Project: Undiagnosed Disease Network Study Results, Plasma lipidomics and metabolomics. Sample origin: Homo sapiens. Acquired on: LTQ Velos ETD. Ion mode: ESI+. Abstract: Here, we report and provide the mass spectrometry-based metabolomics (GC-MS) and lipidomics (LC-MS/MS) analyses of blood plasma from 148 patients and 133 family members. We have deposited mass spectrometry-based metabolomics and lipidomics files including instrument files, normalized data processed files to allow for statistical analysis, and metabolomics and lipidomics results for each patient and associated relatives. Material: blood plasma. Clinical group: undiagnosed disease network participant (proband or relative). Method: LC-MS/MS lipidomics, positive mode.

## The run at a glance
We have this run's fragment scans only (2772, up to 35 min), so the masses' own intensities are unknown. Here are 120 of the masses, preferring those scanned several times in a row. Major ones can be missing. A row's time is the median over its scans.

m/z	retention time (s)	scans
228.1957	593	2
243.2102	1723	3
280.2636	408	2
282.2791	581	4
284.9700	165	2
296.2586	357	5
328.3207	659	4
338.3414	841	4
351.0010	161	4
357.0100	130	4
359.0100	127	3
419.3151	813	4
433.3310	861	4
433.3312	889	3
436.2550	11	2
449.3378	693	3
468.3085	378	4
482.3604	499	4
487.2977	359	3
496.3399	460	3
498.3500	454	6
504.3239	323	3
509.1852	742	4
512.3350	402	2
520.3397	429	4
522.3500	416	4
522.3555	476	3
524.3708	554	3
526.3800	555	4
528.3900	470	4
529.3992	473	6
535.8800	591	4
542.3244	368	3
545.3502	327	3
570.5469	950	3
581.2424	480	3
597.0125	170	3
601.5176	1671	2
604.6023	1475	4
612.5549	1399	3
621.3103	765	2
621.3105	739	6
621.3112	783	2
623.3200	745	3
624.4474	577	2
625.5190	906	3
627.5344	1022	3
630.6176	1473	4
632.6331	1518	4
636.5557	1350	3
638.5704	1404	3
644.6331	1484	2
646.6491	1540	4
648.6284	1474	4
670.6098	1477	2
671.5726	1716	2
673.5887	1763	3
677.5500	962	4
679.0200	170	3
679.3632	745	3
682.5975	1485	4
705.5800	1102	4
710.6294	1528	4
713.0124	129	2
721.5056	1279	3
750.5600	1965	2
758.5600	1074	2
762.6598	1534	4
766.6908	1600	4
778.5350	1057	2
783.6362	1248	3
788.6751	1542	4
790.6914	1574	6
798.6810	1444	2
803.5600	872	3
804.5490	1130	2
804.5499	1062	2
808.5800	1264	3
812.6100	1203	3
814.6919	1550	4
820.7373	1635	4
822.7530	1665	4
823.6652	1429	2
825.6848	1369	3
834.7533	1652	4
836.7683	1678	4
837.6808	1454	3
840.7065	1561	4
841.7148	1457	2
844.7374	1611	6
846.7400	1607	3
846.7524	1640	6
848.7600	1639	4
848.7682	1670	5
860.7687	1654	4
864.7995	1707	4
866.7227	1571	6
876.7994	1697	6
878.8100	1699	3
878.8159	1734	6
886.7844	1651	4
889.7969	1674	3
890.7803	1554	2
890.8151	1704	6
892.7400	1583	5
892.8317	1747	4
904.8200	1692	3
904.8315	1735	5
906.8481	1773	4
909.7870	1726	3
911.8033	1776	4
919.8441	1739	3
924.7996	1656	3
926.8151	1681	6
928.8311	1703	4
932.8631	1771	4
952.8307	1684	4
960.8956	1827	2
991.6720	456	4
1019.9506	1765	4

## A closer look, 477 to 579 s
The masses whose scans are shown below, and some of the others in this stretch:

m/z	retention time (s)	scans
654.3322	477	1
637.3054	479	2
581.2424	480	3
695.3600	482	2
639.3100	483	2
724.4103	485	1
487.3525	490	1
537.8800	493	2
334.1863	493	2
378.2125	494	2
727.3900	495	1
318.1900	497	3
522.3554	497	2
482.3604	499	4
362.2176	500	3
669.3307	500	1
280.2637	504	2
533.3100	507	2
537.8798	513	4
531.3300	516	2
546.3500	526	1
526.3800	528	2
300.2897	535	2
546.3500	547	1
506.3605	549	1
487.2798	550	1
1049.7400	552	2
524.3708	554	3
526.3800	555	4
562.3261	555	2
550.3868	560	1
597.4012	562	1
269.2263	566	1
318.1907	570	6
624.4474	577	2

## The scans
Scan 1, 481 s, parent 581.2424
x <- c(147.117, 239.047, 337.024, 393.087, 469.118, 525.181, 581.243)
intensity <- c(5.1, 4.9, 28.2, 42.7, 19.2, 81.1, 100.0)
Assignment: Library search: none. Ranked ion formulas (unconfirmed): C29H43O8P2+, score 0.18. Losses from the precursor: C4H8 to 525.181. Low-mass fragments fit 147.117 C11H15+.

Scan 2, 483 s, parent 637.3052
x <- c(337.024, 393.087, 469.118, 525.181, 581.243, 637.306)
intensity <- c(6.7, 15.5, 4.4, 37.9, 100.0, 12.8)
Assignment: Tentative composition C33H51O8P2+. Another ion of the same compound would help confirm this. (p = 0.72).
Peaks:
  637.306: precursor
  581.243: C29H43O8P2+ (C4H8 lost)
  525.181: C25H35O8P2+ (C8H16 lost)
  469.118: C21H27O8P2+ (C12H24 lost)
  393.087: C15H23O8P2+
  337.024: C11H15O8P2+

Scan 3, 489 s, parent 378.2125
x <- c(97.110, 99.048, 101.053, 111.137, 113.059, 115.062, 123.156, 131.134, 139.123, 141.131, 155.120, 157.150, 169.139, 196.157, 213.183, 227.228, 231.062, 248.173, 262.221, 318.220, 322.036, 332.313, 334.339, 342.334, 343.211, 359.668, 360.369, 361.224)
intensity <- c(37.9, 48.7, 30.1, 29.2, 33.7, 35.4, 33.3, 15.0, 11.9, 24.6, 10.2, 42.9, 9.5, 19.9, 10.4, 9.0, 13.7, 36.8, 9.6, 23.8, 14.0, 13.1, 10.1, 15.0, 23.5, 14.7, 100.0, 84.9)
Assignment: Tentative composition C17H32NO8+. This scan alone may not settle the call. Much of the strong signal is not assigned to this ion.

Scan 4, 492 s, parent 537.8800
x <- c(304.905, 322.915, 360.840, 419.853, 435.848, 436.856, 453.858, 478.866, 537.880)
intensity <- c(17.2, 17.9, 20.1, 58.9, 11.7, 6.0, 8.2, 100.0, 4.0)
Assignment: Likely inorganic or metal-containing ion. (p = 0.80)

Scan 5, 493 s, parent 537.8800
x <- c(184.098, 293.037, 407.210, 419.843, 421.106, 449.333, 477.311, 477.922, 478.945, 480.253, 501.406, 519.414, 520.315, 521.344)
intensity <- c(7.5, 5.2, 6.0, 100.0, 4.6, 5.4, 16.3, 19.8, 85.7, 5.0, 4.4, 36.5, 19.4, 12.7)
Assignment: Likely inorganic or metal-containing ion. This scan alone may not settle the call. (p = 0.78)

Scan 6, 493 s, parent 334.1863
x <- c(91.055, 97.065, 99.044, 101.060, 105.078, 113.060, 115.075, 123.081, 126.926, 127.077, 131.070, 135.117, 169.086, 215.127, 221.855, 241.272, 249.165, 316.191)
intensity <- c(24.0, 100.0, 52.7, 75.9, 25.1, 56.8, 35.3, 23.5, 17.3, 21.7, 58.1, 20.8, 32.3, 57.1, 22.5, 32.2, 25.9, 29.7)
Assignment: Tentative composition C15H28NO7+. This spectrum alone may not be enough to confirm it. (p = 0.78).
Peaks:
  169.086: C9H13O3+ (C6H15NO4 lost)
  135.117: C10H15+ (C5H13NO7 lost)
  131.070: C6H11O3+
  123.081: C8H11O+
  115.075: C6H11O2+
  113.060: C6H9O2+
  101.060: C5H9O2+
  99.044: C5H7O2+
  97.065: C6H9O+

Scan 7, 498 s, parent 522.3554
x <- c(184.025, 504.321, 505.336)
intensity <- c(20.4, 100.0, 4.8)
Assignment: The ion is C26H53NO7P+. (p = 0.98) Class: Glycerophospholipids. This scan alone may not settle the call.

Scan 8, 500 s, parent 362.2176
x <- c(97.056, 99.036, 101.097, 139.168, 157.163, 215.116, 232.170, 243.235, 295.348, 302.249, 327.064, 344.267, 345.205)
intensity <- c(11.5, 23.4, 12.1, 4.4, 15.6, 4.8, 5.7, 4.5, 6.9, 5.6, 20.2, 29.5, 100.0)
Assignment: The ion is C17H32NO7+. This scan alone may not settle the call.

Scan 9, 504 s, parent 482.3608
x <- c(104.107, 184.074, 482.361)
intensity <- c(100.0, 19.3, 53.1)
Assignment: Probably LPC O-16:0, C24H52NO6P, as [M+H]+. (p = 0.84).
Peaks:
  482.361: precursor
  184.074: C5H15NO4P+
  104.107: C5H14NO+

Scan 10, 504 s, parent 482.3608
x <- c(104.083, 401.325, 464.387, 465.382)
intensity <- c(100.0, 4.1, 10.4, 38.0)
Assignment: The ion is C24H53NO6P+. (p = 0.97) Class: Glycerophospholipids. This scan alone may not settle the call.

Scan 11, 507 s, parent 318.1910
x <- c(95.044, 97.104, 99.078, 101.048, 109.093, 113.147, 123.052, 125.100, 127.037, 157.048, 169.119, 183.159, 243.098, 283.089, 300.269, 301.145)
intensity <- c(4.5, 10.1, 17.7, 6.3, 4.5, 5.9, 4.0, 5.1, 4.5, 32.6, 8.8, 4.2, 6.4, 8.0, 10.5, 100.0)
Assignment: The ion is C15H28NO6+. This scan alone may not settle the call. Much of the strong signal is not assigned to this ion.

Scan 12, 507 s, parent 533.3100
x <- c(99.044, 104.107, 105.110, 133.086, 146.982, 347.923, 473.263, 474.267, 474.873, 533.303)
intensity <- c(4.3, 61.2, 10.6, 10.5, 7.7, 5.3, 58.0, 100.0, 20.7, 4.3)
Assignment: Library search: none. No confident formula. Low-mass fragments fit 133.086 C6H13O3+, 104.107 C5H14NO+. Often a marker: 104.107 (choline); isomers are possible.

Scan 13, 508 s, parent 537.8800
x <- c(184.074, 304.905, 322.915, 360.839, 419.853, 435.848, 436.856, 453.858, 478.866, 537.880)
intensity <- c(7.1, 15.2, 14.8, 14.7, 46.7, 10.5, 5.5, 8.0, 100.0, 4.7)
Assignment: Likely inorganic or metal-containing ion. (p = 0.80)

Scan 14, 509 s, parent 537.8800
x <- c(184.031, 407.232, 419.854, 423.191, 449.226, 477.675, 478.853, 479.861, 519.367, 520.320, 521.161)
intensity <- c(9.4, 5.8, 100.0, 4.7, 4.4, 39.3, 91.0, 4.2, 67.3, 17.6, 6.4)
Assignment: Likely inorganic or metal-containing ion. This scan alone may not settle the call. (p = 0.78)

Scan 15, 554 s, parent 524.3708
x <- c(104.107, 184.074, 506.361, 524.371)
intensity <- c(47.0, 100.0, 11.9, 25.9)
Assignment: lysophosphatidylcholine; LPC 18:0; C26H54NO7P; [M+H]+. Branching and the place of the chain on the backbone are not determined.
Peaks:
  524.371: precursor
  506.361: C26H53NO6P+ (H2O lost)
  184.074: C5H15NO4P+
  104.107: C5H14NO+

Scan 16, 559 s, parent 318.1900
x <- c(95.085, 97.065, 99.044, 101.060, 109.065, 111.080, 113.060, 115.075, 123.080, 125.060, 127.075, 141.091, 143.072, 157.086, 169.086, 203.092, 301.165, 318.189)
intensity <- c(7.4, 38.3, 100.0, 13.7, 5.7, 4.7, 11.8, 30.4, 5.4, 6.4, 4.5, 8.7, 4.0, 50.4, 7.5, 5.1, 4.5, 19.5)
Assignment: The ion is C15H28NO6+. (p = 0.99).
Peaks:
  318.189: precursor
  301.165: C15H25O6+ (NH3 lost)
  203.092: C9H15O5+ (C6H13NO lost)
  169.086: C9H13O3+ (C6H15NO3 lost)
  157.086: C8H13O3+ (C7H15NO3 lost)
  141.091: C8H13O2+ (C7H15NO4 lost)
  127.075: C7H11O2+ (C8H17NO4 lost)
  125.060: C7H9O2+ (C8H19NO4 lost)
  123.080: C8H11O+ (C7H17NO5 lost)
  115.075: C6H11O2+
  113.060: C6H9O2+
  111.080: C7H11O+
  109.065: C7H9O+
  101.060: C5H9O2+
  99.044: C5H7O2+
  97.065: C6H9O+
  95.085: C7H11+

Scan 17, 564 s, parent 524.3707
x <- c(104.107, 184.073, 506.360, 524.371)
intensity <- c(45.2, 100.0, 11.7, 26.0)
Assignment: [M+H]+ of LPC 18:0, C26H54NO7P (rule-based lipid annotation).
Peaks:
  524.371: precursor
  506.360: C26H53NO6P+ (H2O lost)
  184.073: C5H15NO4P+
  104.107: C5H14NO+

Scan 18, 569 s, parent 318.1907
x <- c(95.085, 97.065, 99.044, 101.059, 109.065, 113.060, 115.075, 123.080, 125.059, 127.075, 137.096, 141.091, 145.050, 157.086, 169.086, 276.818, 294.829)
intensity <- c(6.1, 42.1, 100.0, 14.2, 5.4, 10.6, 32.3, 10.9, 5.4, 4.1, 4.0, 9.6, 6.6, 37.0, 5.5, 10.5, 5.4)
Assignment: Likely formula C15H24O6 ([M+NH4]+, ion C15H28NO6+). (p = 0.92).
Peaks:
  169.086: C9H13O3+ (C6H15NO3 lost)
  157.086: C8H13O3+ (C7H15NO3 lost)
  145.050: C6H9O4+ (C9H19NO2 lost)
  141.091: C8H13O2+ (C7H15NO4 lost)
  137.096: C9H13O+ (C6H15NO5 lost)
  127.075: C7H11O2+ (C8H17NO4 lost)
  125.059: C7H9O2+ (C8H19NO4 lost)
  123.080: C8H11O+ (C7H17NO5 lost)
  115.075: C6H11O2+
  113.060: C6H9O2+
  109.065: C7H9O+
  101.059: C5H9O2+
  99.044: C5H7O2+
  97.065: C6H9O+
  95.085: C7H11+

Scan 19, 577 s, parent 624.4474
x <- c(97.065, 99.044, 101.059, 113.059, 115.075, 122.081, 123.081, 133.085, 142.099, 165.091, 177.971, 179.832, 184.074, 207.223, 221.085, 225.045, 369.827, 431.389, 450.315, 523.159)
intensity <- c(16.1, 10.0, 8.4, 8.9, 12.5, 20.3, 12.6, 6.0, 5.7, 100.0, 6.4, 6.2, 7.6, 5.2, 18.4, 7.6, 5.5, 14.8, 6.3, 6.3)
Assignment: The ion is C35H62NO8+. (p = 0.92). Class: Prenol lipids.
Peaks:
  431.389: C29H51O2+ (C6H11NO6 lost)
  165.091: C10H13O2+
  123.081: C8H11O+
  115.075: C6H11O2+
  113.059: C6H9O2+
  101.059: C5H9O2+
  99.044: C5H7O2+
  97.065: C6H9O+

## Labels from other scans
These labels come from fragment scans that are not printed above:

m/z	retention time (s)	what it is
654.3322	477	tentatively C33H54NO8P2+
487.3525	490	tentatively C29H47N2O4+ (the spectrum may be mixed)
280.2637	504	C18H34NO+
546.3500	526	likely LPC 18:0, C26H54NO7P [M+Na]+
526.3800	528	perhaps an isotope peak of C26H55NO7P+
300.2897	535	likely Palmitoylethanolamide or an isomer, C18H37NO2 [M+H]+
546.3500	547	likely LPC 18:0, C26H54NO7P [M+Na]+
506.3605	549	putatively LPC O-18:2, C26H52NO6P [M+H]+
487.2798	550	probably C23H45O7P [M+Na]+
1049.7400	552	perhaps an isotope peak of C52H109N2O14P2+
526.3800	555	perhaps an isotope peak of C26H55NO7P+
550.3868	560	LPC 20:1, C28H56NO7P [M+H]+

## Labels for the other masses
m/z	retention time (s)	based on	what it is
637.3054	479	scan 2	tentatively C33H51O8P2+
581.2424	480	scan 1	unlabelled
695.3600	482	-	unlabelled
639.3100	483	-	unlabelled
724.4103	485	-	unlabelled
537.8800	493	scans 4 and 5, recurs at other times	probably an inorganic or metal-containing ion (perhaps background, or a peak's tail)
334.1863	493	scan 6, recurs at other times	tentatively C15H28NO7+ (perhaps background, or a peak's tail)
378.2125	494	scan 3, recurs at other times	tentatively C17H32NO8+ (the spectrum may be mixed) (perhaps background, or a peak's tail)
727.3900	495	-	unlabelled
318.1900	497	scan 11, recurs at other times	probably C15H28NO6+ (the spectrum may be mixed) (perhaps background, or a peak's tail)
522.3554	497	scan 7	probably C26H53NO7P+
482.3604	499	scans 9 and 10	likely LPC O-16:0, C24H52NO6P [M+H]+
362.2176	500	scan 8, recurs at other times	probably C17H32NO7+ (perhaps background, or a peak's tail)
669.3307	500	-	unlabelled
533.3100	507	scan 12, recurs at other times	unlabelled (perhaps background, or a peak's tail)
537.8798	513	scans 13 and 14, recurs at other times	probably an inorganic or metal-containing ion (perhaps background, or a peak's tail)
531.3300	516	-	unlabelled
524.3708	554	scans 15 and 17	LPC 18:0, C26H54NO7P [M+H]+
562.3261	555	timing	probably [M+K]+ of the molecule that gives 524.3708 (LPC 18:0)
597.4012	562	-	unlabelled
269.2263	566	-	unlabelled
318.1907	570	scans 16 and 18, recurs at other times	probably C15H24O6 [M+NH4]+ (perhaps background, or a peak's tail)
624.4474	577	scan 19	C35H62NO8+

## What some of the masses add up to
- At 554 s, 2 masses probably come from one molecule, LPC 18:0 (C26H54NO7P): 524.3708 [M+H]+ and 562.3261 [M+K]+.